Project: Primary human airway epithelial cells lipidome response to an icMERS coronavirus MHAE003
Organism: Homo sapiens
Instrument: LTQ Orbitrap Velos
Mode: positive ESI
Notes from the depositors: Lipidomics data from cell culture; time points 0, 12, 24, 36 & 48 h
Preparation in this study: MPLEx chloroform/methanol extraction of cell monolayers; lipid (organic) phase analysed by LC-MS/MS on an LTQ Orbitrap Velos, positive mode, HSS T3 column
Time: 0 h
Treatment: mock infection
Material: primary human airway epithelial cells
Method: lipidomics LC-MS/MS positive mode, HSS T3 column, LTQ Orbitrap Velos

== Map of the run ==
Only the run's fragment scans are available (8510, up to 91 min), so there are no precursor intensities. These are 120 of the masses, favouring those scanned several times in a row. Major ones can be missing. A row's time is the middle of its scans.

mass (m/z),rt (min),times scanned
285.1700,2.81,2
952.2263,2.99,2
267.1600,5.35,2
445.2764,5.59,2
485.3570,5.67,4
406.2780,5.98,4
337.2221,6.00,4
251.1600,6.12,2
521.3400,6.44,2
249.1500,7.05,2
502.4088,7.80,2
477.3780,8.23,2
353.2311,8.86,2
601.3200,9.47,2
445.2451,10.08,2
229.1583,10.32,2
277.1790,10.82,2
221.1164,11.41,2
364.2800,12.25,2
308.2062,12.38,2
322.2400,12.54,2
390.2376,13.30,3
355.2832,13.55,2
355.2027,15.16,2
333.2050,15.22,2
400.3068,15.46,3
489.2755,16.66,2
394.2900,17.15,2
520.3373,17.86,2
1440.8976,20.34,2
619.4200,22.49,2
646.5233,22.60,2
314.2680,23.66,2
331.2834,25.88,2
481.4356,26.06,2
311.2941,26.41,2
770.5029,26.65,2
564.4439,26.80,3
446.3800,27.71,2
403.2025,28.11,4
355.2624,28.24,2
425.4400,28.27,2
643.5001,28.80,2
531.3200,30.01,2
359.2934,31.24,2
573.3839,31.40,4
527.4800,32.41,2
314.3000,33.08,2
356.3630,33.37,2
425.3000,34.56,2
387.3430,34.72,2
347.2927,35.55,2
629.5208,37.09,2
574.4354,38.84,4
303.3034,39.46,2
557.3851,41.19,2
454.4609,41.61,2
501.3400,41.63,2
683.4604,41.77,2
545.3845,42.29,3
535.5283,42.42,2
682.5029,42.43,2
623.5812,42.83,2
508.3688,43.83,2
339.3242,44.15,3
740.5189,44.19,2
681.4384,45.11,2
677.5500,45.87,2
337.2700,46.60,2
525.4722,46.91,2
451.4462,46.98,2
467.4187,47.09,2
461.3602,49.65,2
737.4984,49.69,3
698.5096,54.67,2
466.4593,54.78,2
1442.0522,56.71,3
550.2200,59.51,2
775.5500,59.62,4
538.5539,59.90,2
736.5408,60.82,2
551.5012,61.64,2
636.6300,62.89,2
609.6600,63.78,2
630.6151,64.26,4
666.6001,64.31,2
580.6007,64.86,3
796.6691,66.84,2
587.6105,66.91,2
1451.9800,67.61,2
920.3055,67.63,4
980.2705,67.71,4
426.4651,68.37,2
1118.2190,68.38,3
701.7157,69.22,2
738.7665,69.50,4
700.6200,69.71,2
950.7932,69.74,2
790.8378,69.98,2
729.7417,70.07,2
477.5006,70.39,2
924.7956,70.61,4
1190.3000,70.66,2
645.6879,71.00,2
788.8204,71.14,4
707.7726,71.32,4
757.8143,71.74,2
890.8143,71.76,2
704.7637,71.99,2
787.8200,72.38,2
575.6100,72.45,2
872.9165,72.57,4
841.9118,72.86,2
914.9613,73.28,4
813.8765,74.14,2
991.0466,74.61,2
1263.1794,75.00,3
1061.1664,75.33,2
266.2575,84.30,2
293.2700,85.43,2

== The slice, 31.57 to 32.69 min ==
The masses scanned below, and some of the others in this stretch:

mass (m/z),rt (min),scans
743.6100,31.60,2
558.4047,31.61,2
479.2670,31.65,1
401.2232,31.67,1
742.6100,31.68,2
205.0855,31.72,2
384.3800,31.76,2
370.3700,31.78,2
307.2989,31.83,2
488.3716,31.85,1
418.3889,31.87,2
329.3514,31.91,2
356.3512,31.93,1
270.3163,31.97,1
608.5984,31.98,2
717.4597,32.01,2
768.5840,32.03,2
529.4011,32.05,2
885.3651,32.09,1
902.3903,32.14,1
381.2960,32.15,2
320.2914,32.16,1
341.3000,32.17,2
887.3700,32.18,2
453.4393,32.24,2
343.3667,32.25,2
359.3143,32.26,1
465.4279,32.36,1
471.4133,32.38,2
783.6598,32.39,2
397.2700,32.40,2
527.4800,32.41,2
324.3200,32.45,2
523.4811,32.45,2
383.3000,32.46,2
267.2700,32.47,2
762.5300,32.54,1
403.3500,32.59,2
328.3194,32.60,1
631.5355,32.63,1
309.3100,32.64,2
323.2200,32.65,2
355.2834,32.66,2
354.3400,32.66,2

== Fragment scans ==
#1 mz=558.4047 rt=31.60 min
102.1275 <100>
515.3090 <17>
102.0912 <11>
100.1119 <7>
Small ions: 102.1275 C6H16N+, 100.1119 C6H14N+.

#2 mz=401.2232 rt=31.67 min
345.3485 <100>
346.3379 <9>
Tentative composition C23H33N2O2S+. Some main peaks are unassigned, so the spectrum may be mixed.

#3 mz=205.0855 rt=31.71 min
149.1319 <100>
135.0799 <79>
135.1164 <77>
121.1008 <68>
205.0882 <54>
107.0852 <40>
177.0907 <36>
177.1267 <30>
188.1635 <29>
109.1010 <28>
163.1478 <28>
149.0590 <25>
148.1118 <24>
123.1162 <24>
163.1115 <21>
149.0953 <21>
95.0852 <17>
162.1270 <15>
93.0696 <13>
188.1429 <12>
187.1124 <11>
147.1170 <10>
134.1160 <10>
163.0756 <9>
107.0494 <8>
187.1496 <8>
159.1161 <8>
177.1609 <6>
The ion is C12H13O3+.

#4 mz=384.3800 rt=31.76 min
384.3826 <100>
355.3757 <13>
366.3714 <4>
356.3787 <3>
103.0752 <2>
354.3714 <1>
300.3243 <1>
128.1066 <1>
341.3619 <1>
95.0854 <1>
Tentative composition C24H50NO2+.

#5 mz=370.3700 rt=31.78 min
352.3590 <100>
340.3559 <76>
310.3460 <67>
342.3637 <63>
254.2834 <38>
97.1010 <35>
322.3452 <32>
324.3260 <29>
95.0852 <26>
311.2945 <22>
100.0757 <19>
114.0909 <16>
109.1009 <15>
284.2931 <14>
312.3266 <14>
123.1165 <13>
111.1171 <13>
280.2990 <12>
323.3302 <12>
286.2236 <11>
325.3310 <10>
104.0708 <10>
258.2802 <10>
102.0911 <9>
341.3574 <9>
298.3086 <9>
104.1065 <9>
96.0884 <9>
C23H48NO2+; most likely C23H47NO2 as [M+H]+. No structure assigned. Confidence 0.79.
Assigned peaks:
m/z 95.0852 C7H11+
m/z 97.1010 C7H13+
m/z 100.0757 C5H10NO+
m/z 102.0911 C5H12NO+
m/z 104.0708 C4H10NO2+
m/z 104.1065 C5H14NO+
m/z 109.1009 C8H13+
m/z 111.1171 C8H15+
m/z 114.0909 C6H12NO+
m/z 123.1165 C9H15+
m/z 254.2834 C17H36N+
m/z 258.2802 C16H36NO+
m/z 280.2990 C19H38N+ loss of C4H10O2
m/z 284.2931 C18H38NO+ loss of C5H10O
m/z 298.3086 C19H40NO+ loss of C4H8O
m/z 310.3460 C21H44N+ loss of C2H4O2
m/z 311.2945 C20H39O2+ loss of C3H9N
m/z 312.3266 C20H42NO+ loss of C3H6O
m/z 322.3452 C22H44N+ loss of CH4O2
m/z 323.3302 C22H43O+ loss of CH5NO
m/z 324.3260 C21H42NO+ loss of C2H6O
m/z 340.3559 C22H46NO+ loss of CH2O
m/z 352.3590 C23H46NO+ loss of H2O

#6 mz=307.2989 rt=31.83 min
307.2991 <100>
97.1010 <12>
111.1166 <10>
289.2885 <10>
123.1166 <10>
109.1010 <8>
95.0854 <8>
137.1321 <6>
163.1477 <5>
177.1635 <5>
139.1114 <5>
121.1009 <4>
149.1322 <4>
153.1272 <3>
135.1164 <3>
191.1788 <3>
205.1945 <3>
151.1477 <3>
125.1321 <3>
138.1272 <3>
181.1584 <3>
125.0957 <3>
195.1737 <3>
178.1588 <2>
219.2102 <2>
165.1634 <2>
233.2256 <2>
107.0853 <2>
The ion is C21H39O+. Confidence 1.00.
Assigned peaks:
m/z 95.0854 C7H11+
m/z 97.1010 C7H13+
m/z 107.0853 C8H11+
m/z 109.1010 C8H13+
m/z 111.1166 C8H15+
m/z 121.1009 C9H13+
m/z 123.1166 C9H15+
m/z 125.0957 C8H13O+
m/z 125.1321 C9H17+
m/z 135.1164 C10H15+
m/z 137.1321 C10H17+
m/z 139.1114 C9H15O+
m/z 149.1322 C11H17+
m/z 151.1477 C11H19+
m/z 153.1272 C10H17O+
m/z 163.1477 C12H19+
m/z 165.1634 C12H21+
m/z 177.1635 C13H21+
m/z 181.1584 C12H21O+
m/z 191.1788 C14H23+
m/z 195.1737 C13H23O+
m/z 205.1945 C15H25+
m/z 219.2102 C16H27+ loss of C5H12O
m/z 233.2256 C17H29+ loss of C4H10O
m/z 289.2885 C21H37+ loss of H2O
m/z 307.2991 C21H39O+ precursor

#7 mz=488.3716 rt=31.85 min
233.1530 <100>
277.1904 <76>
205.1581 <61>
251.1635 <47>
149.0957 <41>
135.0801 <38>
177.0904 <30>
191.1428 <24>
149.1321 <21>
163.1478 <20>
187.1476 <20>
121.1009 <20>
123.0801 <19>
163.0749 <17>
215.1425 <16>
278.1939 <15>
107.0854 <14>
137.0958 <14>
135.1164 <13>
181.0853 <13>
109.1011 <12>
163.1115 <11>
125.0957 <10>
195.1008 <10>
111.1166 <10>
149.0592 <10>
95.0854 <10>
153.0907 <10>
C30H50NO4+; most likely C30H46O4 as [M+NH4]+. No structure assigned. Confidence 0.93.
Assigned peaks:
m/z 95.0854 C7H11+
m/z 107.0854 C8H11+
m/z 109.1011 C8H13+
m/z 111.1166 C8H15+
m/z 121.1009 C9H13+
m/z 123.0801 C8H11O+
m/z 125.0957 C8H13O+
m/z 135.0801 C9H11O+
m/z 135.1164 C10H15+
m/z 137.0958 C9H13O+
m/z 149.0592 C9H9O2+
m/z 149.0957 C10H13O+
m/z 149.1321 C11H17+
m/z 153.0907 C9H13O2+
m/z 163.0749 C10H11O2+
m/z 163.1115 C11H15O+
m/z 163.1478 C12H19+
m/z 177.0904 C11H13O2+
m/z 181.0853 C10H13O3+
m/z 187.1476 C14H19+
m/z 191.1428 C13H19O+
m/z 195.1008 C11H15O3+
m/z 205.1581 C14H21O+
m/z 215.1425 C15H19O+
m/z 233.1530 C15H21O2+
m/z 251.1635 C15H23O3+

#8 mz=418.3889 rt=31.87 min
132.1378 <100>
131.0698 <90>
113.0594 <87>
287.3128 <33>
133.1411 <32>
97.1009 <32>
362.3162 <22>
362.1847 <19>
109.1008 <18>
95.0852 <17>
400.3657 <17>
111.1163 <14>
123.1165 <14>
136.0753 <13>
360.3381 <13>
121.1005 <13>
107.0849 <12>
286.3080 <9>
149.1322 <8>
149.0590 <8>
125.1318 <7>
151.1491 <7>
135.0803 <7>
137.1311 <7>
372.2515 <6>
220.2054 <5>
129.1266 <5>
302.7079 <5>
Formula candidates: C24H52NO4+, score 0.27. Small ions: 149.1322 C11H17+, 132.1378 C7H18NO+, 125.1318 C9H17+, 123.1165 C9H15+, 121.1005 C9H13+, 111.1163 C8H15+, 109.1008 C8H13+, 107.0849 C8H11+, 97.1009 C7H13+, 95.0852 C7H11+.

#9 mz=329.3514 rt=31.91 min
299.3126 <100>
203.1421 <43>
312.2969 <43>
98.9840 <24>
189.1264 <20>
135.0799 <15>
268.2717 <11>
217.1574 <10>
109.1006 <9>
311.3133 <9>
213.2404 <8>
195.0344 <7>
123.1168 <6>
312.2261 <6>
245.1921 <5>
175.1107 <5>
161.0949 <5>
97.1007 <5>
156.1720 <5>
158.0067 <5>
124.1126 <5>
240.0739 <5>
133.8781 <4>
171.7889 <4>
Small ions: 123.1168 C9H15+, 109.1006 C8H13+.

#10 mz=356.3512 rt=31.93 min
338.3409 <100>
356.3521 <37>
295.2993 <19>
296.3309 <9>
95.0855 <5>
C22H46NO2+; most likely C22H45NO2 as [M+H]+. No structure assigned. Confidence 0.98.
Ranked candidates for C22H45NO2 [M+H]+:
Arachidoyl Ethanolamide, CCCCCCCCCCCCCCCCCCCC(=O)NCCO 0.09
3-hydroxy-N-octadecylbutanamide, CCCCCCCCCCCCCCCCCCNC(=O)CC(C)O 0.03
not listed 0.88
Assigned peaks:
m/z 95.0855 C7H11+
m/z 295.2993 C20H39O+ loss of C2H7NO
m/z 296.3309 C20H42N+ loss of C2H4O2
m/z 338.3409 C22H44NO+ loss of H2O
m/z 356.3521 C22H46NO2+ precursor

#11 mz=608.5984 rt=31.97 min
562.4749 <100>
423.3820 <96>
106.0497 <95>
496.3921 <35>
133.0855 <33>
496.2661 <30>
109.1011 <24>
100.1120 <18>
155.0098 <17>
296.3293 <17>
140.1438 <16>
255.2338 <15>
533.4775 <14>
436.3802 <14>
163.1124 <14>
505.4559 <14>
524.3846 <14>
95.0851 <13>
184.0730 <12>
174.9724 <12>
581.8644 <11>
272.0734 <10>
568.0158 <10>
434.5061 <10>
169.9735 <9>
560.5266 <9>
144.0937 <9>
Tentative composition C39H78NO3+. A better scan would help confirm this. Confidence 0.75.
Assigned peaks:
m/z 95.0851 C7H11+
m/z 100.1120 C6H14N+
m/z 106.0497 C3H8NO3+
m/z 109.1011 C8H13+
m/z 140.1438 C9H18N+
m/z 163.1124 C11H15O+
m/z 296.3293 C20H42N+
m/z 423.3820 C27H51O3+

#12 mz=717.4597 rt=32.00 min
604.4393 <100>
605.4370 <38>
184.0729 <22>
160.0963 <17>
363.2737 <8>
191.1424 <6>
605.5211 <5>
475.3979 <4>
Tentative composition C42H61N4O6+. A better scan would help confirm this.

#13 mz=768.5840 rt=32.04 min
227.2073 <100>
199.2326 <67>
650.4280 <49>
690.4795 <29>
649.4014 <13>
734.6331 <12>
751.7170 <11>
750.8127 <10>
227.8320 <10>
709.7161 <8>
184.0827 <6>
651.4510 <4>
The ion is C40H82NO12+. A better scan would help confirm this. Some main peaks are unassigned, so the spectrum may be mixed.

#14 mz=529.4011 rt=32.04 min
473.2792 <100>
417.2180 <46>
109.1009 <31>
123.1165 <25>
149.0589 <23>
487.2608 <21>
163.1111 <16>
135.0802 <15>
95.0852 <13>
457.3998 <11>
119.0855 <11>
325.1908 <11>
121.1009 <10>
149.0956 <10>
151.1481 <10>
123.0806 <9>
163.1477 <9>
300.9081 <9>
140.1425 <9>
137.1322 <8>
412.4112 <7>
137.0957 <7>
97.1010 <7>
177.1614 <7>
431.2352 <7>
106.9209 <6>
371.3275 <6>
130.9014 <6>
Small ions: 163.1477 C12H19+, 151.1481 C11H19+, 140.1425 C9H18N+, 137.1322 C10H17+, 123.1165 C9H15+, 121.1009 C9H13+, 119.0855 C9H11+, 109.1009 C8H13+, 97.1010 C7H13+, 95.0852 C7H11+.

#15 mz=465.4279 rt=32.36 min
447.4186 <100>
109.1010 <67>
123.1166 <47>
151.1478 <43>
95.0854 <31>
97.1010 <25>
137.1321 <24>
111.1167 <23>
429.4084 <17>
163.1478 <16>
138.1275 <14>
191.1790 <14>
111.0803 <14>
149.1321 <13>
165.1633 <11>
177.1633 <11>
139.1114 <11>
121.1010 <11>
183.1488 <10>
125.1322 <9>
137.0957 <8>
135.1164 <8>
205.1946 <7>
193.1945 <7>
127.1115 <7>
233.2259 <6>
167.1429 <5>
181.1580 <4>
The ion is C30H57O3+. Confidence 0.97.
Assigned peaks:
m/z 95.0854 C7H11+
m/z 97.1010 C7H13+
m/z 109.1010 C8H13+
m/z 111.0803 C7H11O+
m/z 111.1167 C8H15+
m/z 121.1010 C9H13+
m/z 123.1166 C9H15+
m/z 125.1322 C9H17+
m/z 127.1115 C8H15O+
m/z 135.1164 C10H15+
m/z 137.0957 C9H13O+
m/z 137.1321 C10H17+
m/z 139.1114 C9H15O+
m/z 149.1321 C11H17+
m/z 151.1478 C11H19+
m/z 163.1478 C12H19+
m/z 165.1633 C12H21+
m/z 167.1429 C11H19O+
m/z 177.1633 C13H21+
m/z 181.1580 C12H21O+
m/z 191.1790 C14H23+
m/z 193.1945 C14H25+
m/z 205.1946 C15H25+
m/z 233.2259 C17H29+
m/z 429.4084 C30H53O+ loss of 2 H2O
m/z 447.4186 C30H55O2+ loss of H2O

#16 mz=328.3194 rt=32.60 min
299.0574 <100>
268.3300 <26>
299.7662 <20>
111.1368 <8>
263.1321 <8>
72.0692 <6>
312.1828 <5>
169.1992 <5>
The ion is C20H42NO2+. Some main peaks are unassigned, so the spectrum may be mixed.

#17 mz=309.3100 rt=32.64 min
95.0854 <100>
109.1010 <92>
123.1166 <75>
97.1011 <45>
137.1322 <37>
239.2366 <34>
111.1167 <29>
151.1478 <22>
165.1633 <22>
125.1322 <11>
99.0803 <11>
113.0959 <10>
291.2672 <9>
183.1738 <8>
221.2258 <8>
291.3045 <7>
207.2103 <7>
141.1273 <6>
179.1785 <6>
Small ions: 109.1010 C8H13+, 97.1011 C7H13+, 95.0854 C7H11+.

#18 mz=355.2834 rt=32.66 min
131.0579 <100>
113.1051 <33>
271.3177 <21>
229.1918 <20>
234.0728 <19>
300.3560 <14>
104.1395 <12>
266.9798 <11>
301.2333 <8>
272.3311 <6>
Tentative composition C21H39O4+. A better scan would help confirm this. Some main peaks are unassigned, so the spectrum may be mixed.

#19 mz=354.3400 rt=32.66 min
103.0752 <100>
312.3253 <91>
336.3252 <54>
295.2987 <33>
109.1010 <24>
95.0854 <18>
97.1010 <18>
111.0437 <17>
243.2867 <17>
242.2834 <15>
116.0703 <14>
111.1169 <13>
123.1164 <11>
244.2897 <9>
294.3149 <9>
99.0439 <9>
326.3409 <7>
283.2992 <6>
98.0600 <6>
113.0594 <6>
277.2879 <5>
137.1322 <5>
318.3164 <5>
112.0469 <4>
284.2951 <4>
Small ions: 137.1322 C10H17+, 123.1164 C9H15+, 116.0703 C5H10NO2+, 111.1169 C8H15+, 109.1010 C8H13+, 97.1010 C7H13+, 95.0854 C7H11+.

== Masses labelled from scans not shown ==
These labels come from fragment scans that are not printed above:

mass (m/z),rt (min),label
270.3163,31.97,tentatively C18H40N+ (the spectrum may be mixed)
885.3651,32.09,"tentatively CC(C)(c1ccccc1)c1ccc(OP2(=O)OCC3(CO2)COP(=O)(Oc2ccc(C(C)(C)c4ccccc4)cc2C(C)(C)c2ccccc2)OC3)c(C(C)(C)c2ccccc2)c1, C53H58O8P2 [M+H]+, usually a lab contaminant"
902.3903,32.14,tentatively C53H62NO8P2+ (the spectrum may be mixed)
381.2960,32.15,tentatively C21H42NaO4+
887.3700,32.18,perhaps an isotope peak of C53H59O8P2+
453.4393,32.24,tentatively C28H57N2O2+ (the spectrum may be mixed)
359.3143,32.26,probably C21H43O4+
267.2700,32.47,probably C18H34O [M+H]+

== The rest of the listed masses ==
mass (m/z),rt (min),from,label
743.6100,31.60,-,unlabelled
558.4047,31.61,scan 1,unlabelled
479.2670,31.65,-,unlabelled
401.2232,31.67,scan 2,tentatively C23H33N2O2S+ (the spectrum may be mixed)
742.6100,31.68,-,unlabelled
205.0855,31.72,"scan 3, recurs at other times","probably C12H13O3+ (perhaps background, or a peak's tail)"
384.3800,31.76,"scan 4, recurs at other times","tentatively C24H50NO2+ (perhaps background, or a peak's tail)"
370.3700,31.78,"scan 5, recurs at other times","probably C23H47NO2 [M+H]+ (perhaps background, or a peak's tail)"
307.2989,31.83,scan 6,C21H39O+
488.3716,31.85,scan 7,probably C30H46O4 [M+NH4]+
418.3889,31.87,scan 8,unlabelled
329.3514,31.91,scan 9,unlabelled
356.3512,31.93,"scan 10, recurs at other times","probably C22H45NO2 [M+H]+ (perhaps background, or a peak's tail)"
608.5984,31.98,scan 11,tentatively C39H78NO3+
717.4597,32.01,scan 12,tentatively C42H61N4O6+
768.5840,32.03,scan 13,probably C40H82NO12+ (the spectrum may be mixed)
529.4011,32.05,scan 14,unlabelled
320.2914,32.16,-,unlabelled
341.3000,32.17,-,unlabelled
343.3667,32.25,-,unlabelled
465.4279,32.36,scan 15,C30H57O3+
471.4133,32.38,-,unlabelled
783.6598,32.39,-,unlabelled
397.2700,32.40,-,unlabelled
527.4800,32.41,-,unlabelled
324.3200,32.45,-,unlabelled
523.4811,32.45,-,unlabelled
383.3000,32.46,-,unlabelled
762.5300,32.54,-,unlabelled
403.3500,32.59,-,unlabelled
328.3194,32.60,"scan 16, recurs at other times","probably C20H42NO2+ (the spectrum may be mixed) (perhaps background, or a peak's tail)"
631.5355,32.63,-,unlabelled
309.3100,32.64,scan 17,unlabelled
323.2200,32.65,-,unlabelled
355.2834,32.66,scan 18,tentatively C21H39O4+ (the spectrum may be mixed)
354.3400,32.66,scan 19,unlabelled